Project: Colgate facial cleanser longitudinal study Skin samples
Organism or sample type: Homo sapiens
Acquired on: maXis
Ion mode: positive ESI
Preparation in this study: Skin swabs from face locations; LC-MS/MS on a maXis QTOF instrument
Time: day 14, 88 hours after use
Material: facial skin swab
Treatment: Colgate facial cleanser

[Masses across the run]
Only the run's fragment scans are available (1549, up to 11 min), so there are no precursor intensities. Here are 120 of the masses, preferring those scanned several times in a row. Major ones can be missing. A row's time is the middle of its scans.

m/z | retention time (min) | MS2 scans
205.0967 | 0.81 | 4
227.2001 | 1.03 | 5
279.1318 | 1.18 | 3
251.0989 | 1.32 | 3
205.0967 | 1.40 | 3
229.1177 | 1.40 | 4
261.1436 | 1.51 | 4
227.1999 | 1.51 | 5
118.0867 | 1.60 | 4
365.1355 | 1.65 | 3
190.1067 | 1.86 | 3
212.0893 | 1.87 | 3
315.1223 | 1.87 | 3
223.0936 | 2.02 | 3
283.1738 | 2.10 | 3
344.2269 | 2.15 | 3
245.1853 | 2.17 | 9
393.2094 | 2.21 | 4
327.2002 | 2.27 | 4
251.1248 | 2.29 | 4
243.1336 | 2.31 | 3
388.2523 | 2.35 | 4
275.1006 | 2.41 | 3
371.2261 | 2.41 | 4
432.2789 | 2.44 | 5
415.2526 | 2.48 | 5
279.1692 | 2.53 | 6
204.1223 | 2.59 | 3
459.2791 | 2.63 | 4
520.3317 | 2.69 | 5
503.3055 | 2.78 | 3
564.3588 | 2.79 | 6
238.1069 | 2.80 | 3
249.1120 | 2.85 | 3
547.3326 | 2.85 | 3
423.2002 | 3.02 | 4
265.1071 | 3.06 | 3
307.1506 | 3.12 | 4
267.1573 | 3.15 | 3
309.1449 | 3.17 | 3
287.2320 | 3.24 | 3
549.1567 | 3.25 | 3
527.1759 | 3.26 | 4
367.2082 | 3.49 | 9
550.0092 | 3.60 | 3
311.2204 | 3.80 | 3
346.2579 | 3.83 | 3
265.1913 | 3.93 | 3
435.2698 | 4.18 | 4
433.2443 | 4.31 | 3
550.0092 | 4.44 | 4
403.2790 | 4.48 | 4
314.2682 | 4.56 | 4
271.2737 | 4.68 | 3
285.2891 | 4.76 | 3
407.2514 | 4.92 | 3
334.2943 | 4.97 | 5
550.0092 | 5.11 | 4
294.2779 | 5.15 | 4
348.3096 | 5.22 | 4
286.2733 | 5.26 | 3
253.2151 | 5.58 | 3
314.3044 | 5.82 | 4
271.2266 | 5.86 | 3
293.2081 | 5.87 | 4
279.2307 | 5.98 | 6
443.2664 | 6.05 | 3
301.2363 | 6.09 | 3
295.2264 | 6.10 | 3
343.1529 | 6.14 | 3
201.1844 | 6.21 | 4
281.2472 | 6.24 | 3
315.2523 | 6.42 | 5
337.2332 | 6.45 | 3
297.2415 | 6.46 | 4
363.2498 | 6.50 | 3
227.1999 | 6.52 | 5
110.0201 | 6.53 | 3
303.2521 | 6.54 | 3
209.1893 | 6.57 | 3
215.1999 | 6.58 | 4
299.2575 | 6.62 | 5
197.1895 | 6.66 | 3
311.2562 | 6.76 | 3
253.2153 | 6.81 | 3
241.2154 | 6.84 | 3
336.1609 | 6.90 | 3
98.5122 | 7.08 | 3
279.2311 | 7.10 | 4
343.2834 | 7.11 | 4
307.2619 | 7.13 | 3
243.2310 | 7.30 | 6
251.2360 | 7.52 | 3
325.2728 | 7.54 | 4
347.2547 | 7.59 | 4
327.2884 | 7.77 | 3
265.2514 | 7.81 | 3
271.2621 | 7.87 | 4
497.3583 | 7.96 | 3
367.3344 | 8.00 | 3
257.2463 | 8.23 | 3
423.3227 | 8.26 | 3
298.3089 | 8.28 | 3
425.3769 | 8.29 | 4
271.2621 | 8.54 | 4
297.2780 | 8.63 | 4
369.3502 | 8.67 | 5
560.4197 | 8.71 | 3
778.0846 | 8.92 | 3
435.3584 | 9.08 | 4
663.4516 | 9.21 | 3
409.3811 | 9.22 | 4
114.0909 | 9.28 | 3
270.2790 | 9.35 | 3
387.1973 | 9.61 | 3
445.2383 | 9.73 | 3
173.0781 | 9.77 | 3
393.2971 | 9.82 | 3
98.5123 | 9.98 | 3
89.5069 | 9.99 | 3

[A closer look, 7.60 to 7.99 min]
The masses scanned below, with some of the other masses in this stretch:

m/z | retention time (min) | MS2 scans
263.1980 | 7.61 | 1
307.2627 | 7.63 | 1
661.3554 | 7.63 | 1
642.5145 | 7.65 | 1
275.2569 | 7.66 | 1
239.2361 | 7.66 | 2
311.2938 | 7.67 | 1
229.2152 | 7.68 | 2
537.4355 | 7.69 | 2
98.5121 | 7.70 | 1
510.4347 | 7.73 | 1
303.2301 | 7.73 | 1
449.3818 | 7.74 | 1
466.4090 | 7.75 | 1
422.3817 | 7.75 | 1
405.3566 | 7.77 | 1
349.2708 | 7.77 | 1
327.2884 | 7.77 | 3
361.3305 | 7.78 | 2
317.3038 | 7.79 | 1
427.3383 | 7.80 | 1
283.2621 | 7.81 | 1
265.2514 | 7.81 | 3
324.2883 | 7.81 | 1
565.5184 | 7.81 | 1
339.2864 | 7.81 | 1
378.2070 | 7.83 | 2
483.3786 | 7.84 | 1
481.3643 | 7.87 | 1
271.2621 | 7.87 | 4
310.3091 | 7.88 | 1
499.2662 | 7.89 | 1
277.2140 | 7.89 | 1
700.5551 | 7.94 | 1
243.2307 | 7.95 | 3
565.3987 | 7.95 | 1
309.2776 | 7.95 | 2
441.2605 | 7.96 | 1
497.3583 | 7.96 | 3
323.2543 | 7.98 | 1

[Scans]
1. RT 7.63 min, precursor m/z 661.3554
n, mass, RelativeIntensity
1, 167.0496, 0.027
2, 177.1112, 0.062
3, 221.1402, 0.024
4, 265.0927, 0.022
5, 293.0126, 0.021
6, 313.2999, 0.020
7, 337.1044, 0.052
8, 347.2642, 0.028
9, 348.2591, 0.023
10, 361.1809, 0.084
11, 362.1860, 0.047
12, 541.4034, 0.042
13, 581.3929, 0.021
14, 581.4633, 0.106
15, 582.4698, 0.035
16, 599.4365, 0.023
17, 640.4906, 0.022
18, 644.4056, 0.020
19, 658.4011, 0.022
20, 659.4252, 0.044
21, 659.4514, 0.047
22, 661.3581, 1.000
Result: No confident match or formula.

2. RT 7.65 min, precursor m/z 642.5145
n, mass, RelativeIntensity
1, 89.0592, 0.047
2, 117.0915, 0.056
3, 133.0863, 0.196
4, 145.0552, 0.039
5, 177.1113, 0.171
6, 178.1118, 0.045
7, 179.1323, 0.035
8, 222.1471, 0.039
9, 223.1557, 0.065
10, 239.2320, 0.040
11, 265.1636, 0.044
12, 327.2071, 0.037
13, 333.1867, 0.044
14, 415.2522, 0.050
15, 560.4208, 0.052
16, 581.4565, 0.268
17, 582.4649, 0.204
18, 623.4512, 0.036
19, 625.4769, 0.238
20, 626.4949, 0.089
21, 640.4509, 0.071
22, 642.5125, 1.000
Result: Ion formula probably C33H72NO10+.

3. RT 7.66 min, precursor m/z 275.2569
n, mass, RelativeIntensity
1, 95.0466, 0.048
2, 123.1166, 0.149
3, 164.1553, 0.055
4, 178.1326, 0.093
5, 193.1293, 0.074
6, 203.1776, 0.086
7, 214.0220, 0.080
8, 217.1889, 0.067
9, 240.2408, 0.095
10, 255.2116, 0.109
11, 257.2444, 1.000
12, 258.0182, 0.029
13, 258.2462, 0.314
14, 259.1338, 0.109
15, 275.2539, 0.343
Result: Ion formula probably C16H35O3+. A better scan would help confirm this.
Peak formulas, by exact mass: 123.1166 C9H15+ | 257.2444 C16H33O2+ (loss of H2O) | 275.2539 C16H35O3+ (precursor)

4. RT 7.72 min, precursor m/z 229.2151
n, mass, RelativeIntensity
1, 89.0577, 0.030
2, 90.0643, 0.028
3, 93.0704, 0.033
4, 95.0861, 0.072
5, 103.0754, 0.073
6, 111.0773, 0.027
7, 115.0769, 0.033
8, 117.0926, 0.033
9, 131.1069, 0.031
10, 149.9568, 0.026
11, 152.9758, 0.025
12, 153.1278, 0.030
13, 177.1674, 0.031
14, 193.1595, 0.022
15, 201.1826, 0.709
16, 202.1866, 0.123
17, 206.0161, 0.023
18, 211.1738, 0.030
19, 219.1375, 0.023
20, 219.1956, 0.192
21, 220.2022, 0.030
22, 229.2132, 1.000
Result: [M+H]+ of C14H28O2; a weak lead is Ethyl dodecanoate, CCCCCCCCCCCC(=O)OCC or something close to it. A better scan would help confirm this.
Peak formulas, by exact mass: 93.0704 C7H9+ | 95.0861 C7H11+ | 103.0754 C5H11O2+ (loss of C9H18) | 131.1069 C7H15O2+ (loss of C7H14) | 201.1826 C12H25O2+ (loss of C2H4) | 229.2132 C14H29O2+ (precursor)

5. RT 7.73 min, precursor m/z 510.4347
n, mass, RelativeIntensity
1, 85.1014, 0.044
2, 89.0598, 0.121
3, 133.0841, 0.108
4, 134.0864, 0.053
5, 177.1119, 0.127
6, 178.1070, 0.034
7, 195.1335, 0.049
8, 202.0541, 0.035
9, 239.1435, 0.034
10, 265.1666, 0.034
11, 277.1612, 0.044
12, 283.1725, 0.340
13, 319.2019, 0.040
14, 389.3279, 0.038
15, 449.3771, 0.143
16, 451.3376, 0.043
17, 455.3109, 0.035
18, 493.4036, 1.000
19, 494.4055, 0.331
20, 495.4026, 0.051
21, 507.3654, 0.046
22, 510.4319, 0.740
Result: Ion formula C27H60NO7+; adduct and structure open.

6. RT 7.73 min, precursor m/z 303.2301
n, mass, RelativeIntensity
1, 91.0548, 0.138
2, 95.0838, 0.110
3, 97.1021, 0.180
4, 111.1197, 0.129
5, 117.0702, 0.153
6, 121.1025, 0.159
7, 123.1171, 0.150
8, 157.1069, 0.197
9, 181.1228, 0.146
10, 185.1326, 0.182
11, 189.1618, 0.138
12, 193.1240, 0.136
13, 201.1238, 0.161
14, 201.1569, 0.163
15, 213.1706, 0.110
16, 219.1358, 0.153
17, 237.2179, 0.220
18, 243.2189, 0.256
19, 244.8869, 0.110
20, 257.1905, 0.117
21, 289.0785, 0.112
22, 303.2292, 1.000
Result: Ion formula C20H31O2+; adduct and structure open. A better scan would help confirm this.

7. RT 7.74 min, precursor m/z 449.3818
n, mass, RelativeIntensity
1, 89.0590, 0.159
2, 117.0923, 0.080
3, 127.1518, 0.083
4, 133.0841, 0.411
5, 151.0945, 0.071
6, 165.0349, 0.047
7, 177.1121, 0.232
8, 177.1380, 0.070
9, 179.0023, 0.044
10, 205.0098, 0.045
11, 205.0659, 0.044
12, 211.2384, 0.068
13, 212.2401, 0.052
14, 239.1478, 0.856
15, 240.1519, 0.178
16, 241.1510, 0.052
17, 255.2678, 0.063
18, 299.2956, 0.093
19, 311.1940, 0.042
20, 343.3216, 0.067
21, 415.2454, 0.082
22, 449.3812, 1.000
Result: [M+H]+ of C25H52O6; a weak lead is CCCCCCCCCCCCCCCOCCOCCOCCOCCOCCO or something close to it. Likely class: Organooxygen compounds.
Peak formulas, by exact mass: 239.1478 C10H23O6+ | 255.2678 C17H35O+ (loss of C8H18O5) | 299.2956 C19H39O2+ (loss of C6H14O4) | 343.3216 C21H43O3+ (loss of C4H10O3) | 449.3812 C25H53O6+ (precursor)

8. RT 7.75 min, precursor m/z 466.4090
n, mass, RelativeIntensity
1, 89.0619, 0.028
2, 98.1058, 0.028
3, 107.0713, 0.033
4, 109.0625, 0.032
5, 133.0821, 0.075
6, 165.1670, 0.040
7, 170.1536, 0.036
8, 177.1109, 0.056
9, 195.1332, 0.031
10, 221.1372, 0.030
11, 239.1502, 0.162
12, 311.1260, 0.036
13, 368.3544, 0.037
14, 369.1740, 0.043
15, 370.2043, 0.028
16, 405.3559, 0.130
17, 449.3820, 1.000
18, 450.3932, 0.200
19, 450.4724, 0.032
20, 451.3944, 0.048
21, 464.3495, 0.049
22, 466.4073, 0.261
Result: Appears at about the same time as scan 7, and together they fit one molecule, C25H52O6, as [M+H]+ there and [M+NH4]+ here. So this ion is probably C25H56NO6+.
Peak formulas, by exact mass: 405.3559 C23H49O5+ (loss of C2H7NO) | 449.3820 C25H53O6+ (loss of NH3) | 466.4073 C25H56NO6+ (precursor)

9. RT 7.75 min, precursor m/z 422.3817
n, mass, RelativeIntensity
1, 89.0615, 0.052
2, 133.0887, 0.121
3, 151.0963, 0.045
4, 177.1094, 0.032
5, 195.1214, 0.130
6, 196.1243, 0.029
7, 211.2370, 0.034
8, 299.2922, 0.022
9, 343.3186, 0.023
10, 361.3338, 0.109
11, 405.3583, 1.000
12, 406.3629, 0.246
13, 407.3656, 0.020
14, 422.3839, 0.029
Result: [M+NH4]+ of C23H48O5; a weak lead is 2-[2-[2-(2-pentadecoxyethoxy)ethoxy]ethoxy]ethanol, CCCCCCCCCCCCCCCOCCOCCOCCOCCO or something close to it. Likely class: Organooxygen compounds.
Peak formulas, by exact mass: 151.0963 C6H15O4+ | 195.1214 C8H19O5+ | 405.3583 C23H49O5+ (loss of NH3) | 422.3839 C23H52NO5+ (precursor)

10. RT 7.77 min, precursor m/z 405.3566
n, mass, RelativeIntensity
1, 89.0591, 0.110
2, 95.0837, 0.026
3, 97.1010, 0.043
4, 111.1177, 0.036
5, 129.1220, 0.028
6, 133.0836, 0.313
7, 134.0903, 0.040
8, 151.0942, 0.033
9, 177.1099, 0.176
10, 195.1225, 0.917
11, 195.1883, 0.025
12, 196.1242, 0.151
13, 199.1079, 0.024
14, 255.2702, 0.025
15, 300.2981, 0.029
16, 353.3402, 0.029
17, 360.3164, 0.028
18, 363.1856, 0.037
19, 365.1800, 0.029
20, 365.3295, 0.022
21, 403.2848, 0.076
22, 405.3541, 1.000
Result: Appears at about the same time as scan 9, and the two masses fit one molecule, C23H48O5, as [M+NH4]+ there and [M+H]+ here. [M+H]+ of C23H48O5; a weak lead is 2-[2-[2-(2-pentadecoxyethoxy)ethoxy]ethoxy]ethanol, CCCCCCCCCCCCCCCOCCOCCOCCOCCO or something close to it. A better scan would help confirm this.
Peak formulas, by exact mass: 97.1010 C7H13+ | 195.1225 C8H19O5+ | 405.3541 C23H49O5+ (precursor)

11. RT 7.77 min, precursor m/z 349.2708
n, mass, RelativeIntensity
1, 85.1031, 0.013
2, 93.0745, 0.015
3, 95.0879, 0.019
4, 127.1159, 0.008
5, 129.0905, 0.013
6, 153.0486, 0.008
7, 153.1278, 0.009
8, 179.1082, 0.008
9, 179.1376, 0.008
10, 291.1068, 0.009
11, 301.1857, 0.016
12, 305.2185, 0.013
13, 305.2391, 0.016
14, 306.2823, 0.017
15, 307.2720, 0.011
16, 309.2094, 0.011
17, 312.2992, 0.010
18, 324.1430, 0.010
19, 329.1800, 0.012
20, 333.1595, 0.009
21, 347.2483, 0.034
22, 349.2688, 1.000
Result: Low-mass fragments fit 153.1278 C10H17O+.

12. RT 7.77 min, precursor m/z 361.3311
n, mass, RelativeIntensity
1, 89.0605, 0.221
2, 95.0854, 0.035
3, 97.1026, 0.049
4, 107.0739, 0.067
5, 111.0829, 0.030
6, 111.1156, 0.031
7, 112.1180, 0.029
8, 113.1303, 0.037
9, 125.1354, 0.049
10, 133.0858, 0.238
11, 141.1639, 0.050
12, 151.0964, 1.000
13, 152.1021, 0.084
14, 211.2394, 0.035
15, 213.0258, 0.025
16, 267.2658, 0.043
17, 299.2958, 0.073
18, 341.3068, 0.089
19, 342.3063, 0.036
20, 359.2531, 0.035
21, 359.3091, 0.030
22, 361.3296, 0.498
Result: [M+H]+ of C21H44O4; a weak lead is 2-[2-(2-pentadecoxyethoxy)ethoxy]ethanol, CCCCCCCCCCCCCCCOCCOCCOCCO or something close to it.
Peak formulas, by exact mass: 141.1639 C10H21+ | 151.0964 C6H15O4+ | 267.2658 C18H35O+ | 299.2958 C19H39O2+ (loss of C2H6O2) | 361.3296 C21H45O4+ (precursor)

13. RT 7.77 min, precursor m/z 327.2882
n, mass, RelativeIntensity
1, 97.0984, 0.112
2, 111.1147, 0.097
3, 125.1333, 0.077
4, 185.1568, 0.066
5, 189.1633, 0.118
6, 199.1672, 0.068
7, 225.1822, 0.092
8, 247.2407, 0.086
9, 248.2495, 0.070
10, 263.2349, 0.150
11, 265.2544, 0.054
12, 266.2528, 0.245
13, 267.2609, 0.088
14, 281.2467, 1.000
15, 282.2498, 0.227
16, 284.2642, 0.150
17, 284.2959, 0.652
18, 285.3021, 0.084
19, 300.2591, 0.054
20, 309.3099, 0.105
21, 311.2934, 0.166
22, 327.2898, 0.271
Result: Ion formula probably C20H39O3+. Much of the strong signal is not assigned to this ion.

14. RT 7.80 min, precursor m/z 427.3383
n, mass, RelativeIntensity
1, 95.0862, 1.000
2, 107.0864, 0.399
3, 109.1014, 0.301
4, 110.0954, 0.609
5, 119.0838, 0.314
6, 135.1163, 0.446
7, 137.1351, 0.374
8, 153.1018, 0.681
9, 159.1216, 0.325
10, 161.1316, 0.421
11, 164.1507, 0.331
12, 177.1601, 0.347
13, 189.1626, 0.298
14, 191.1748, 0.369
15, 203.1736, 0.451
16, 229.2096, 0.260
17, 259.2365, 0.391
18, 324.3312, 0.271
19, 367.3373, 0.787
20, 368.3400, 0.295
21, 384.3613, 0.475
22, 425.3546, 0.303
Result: Comes out with scan 9, and the two masses fit one molecule, C23H48O5, as [M+NH4]+ there and [M+Na]+ here. So this ion is probably C23H48NaO5+.

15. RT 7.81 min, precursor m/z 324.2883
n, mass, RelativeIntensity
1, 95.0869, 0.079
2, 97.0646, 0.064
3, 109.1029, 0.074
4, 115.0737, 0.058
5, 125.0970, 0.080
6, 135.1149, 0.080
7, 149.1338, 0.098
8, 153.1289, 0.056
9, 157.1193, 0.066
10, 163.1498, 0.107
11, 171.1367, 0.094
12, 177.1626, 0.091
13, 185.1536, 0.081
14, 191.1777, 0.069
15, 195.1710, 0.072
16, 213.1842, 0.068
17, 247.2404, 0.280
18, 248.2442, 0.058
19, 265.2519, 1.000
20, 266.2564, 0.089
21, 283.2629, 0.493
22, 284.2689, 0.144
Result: Ion formula probably C20H38NO2+.
Peak formulas, by exact mass: 97.0646 C6H9O+ | 115.0737 C6H11O2+ | 171.1367 C10H19O2+ (loss of C10H19N) | 177.1626 C13H21+ (loss of C7H17NO2) | 185.1536 C11H21O2+ (loss of C9H17N) | 191.1777 C14H23+ (loss of C6H15NO2) | 213.1842 C13H25O2+ (loss of C7H13N) | 247.2404 C18H31+ (loss of C2H7NO2) | 265.2519 C18H33O+ (loss of C2H5NO) | 283.2629 C18H35O2+ (loss of C2H3N)

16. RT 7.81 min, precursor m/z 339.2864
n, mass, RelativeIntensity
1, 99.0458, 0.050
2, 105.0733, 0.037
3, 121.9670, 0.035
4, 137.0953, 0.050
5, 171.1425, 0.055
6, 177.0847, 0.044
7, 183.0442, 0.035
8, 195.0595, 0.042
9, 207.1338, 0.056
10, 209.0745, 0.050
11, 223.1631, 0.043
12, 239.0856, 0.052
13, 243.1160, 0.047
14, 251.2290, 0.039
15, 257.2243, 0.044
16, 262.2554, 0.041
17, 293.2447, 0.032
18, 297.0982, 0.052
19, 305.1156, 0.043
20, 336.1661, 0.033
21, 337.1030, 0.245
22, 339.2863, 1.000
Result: Ion formula probably C21H39O3+. A better scan would help confirm this.

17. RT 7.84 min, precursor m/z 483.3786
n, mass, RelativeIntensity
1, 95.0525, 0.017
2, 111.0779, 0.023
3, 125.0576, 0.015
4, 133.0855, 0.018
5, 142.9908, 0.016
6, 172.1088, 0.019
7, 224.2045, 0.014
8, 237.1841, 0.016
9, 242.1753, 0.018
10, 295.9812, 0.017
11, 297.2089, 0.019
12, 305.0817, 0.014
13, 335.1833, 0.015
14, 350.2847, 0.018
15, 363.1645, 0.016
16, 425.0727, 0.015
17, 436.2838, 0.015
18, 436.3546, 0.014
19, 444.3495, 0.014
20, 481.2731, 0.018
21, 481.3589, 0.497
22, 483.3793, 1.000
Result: Ion formula probably C30H52NaO3+. A better scan would help confirm this.

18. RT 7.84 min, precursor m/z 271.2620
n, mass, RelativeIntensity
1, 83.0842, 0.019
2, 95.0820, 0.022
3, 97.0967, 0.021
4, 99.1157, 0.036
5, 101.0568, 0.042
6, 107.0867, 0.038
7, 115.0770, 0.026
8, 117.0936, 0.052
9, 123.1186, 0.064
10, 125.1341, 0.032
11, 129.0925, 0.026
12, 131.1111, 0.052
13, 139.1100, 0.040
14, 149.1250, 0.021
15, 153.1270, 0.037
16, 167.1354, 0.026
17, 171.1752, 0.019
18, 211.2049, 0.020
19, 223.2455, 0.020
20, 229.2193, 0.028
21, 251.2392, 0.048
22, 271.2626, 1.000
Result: Ion formula probably C17H35O2+.

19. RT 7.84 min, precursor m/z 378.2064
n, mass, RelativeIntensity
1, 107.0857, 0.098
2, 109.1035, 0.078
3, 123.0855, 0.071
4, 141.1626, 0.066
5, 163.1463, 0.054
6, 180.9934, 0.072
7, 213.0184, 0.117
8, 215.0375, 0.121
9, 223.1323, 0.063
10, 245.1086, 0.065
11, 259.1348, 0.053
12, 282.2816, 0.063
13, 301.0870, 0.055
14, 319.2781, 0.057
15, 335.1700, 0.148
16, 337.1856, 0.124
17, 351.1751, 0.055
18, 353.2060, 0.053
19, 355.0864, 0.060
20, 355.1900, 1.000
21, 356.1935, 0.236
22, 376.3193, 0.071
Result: Low-mass fragments fit 141.1626 C10H21+, 107.0857 C8H11+.

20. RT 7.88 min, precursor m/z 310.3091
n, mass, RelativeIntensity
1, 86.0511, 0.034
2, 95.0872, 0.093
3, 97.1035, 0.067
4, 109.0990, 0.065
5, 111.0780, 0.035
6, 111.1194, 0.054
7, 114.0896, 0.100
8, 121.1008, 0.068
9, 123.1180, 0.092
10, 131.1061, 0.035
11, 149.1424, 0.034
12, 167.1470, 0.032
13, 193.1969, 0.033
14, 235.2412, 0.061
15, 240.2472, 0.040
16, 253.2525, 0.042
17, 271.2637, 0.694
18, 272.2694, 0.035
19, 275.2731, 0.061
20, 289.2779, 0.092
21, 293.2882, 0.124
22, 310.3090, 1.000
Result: Ion formula probably C20H40NO+. A better scan would help confirm this.

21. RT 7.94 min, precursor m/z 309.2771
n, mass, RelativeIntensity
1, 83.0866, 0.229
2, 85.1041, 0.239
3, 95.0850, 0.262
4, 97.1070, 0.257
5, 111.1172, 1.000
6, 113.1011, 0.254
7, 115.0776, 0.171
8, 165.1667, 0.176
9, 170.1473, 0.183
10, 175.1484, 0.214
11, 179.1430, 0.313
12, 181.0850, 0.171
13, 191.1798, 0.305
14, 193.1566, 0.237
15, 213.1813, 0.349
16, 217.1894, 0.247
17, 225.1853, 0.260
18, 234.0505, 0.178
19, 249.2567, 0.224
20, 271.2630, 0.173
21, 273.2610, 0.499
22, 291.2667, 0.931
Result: Ion formula C20H37O2+; adduct and structure open.

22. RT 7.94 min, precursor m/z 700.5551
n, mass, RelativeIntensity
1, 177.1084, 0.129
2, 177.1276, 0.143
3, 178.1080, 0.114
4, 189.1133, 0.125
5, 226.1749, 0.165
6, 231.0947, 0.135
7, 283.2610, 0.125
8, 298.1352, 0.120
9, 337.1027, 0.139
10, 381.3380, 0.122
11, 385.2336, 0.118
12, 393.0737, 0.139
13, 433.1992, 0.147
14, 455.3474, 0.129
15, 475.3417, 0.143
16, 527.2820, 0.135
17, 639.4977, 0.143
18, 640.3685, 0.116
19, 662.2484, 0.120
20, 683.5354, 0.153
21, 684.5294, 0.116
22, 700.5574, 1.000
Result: Ion formula probably C36H78NO11+. A better scan would help confirm this.

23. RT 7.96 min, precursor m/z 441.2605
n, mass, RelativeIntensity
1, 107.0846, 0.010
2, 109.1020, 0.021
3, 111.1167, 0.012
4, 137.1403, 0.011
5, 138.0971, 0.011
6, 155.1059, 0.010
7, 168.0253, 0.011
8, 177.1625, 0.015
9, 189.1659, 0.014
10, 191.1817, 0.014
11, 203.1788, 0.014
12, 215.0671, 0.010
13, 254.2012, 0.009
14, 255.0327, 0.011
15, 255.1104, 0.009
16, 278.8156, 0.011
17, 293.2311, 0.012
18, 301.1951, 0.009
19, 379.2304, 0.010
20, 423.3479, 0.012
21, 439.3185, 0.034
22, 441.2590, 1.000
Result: Ion formula probably C27H37O5+. A better scan would help confirm this.

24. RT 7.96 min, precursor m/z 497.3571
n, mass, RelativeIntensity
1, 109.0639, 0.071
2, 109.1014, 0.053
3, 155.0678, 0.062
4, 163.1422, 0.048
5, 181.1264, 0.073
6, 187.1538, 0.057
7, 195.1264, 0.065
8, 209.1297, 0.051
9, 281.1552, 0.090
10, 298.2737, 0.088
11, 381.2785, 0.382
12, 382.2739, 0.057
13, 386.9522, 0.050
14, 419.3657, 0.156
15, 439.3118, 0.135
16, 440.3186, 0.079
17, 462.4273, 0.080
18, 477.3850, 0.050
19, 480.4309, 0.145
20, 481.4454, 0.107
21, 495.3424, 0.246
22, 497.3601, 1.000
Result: Ion formula probably C30H50NaO4+. A better scan would help confirm this.

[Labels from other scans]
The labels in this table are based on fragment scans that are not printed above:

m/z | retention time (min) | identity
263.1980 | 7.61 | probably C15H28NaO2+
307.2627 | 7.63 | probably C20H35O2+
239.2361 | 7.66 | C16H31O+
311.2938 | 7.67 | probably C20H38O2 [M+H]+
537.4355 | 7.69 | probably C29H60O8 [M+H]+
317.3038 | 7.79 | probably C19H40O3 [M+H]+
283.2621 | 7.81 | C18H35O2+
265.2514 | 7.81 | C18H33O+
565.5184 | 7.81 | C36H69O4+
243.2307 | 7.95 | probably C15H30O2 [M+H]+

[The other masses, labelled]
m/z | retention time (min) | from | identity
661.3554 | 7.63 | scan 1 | unlabelled
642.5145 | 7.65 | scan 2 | tentatively C33H72NO10+
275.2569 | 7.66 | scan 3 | tentatively C16H35O3+
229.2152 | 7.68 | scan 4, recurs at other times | tentatively Ethyl dodecanoate or an isomer, C14H28O2 [M+H]+ (perhaps background, or a peak's tail)
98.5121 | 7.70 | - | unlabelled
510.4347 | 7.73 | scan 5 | probably C27H60NO7+
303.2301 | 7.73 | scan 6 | probably C20H31O2+
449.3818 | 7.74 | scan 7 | tentatively CCCCCCCCCCCCCCCOCCOCCOCCOCCOCCO or an isomer, C25H52O6 [M+H]+, usually a lab contaminant
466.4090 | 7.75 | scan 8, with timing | probably [M+NH4]+ of the molecule that gives 449.3818 (tentatively CCCCCCCCCCCCCCCOCCOCCOCCOCCOCCO or an isomer), usually a lab contaminant
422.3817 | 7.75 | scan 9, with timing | probably [M+NH4]+ of the molecule that gives 405.3566 (C23H48O5), usually a lab contaminant
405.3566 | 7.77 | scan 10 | tentatively 2-[2-[2-(2-pentadecoxyethoxy)ethoxy]ethoxy]ethanol or an isomer, C23H48O5 [M+H]+, usually a lab contaminant
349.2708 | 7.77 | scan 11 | unlabelled
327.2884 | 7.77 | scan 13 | tentatively C20H39O3+ (the spectrum may be mixed)
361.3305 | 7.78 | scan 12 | tentatively 2-[2-(2-pentadecoxyethoxy)ethoxy]ethanol or an isomer, C21H44O4 [M+H]+, usually a lab contaminant
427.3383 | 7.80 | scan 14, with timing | probably [M+Na]+ of the molecule that gives 405.3566 (C23H48O5), usually a lab contaminant
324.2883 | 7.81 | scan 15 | tentatively C20H38NO2+
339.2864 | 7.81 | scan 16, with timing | tentatively C21H39O3+, though it may just be [M+Na]+ of the molecule that gives 317.3038 (C19H40O3)
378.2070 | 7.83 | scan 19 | unlabelled
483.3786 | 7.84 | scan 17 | tentatively C30H52NaO3+
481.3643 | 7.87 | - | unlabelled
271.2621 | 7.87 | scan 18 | tentatively C17H35O2+
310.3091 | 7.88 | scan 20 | tentatively C20H40NO+
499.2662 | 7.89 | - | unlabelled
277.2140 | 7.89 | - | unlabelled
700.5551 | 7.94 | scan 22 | tentatively C36H78NO11+
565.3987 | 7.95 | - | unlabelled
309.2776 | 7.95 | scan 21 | probably C20H37O2+
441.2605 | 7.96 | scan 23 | tentatively C27H37O5+
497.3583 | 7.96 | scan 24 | tentatively C30H50NaO4+
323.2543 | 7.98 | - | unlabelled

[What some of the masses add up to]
- At 7.74 min, 2 masses probably come from one molecule, tentatively CCCCCCCCCCCCCCCOCCOCCOCCOCCOCCO or an isomer (C25H52O6), usually a lab contaminant: 449.3818 [M+H]+ and 466.4090 [M+NH4]+.
- At 7.77 min, 3 masses probably come from one molecule, tentatively 2-[2-[2-(2-pentadecoxyethoxy)ethoxy]ethoxy]ethanol or an isomer (C23H48O5), usually a lab contaminant: 405.3566 [M+H]+, 427.3383 [M+Na]+ and 422.3817 [M+NH4]+.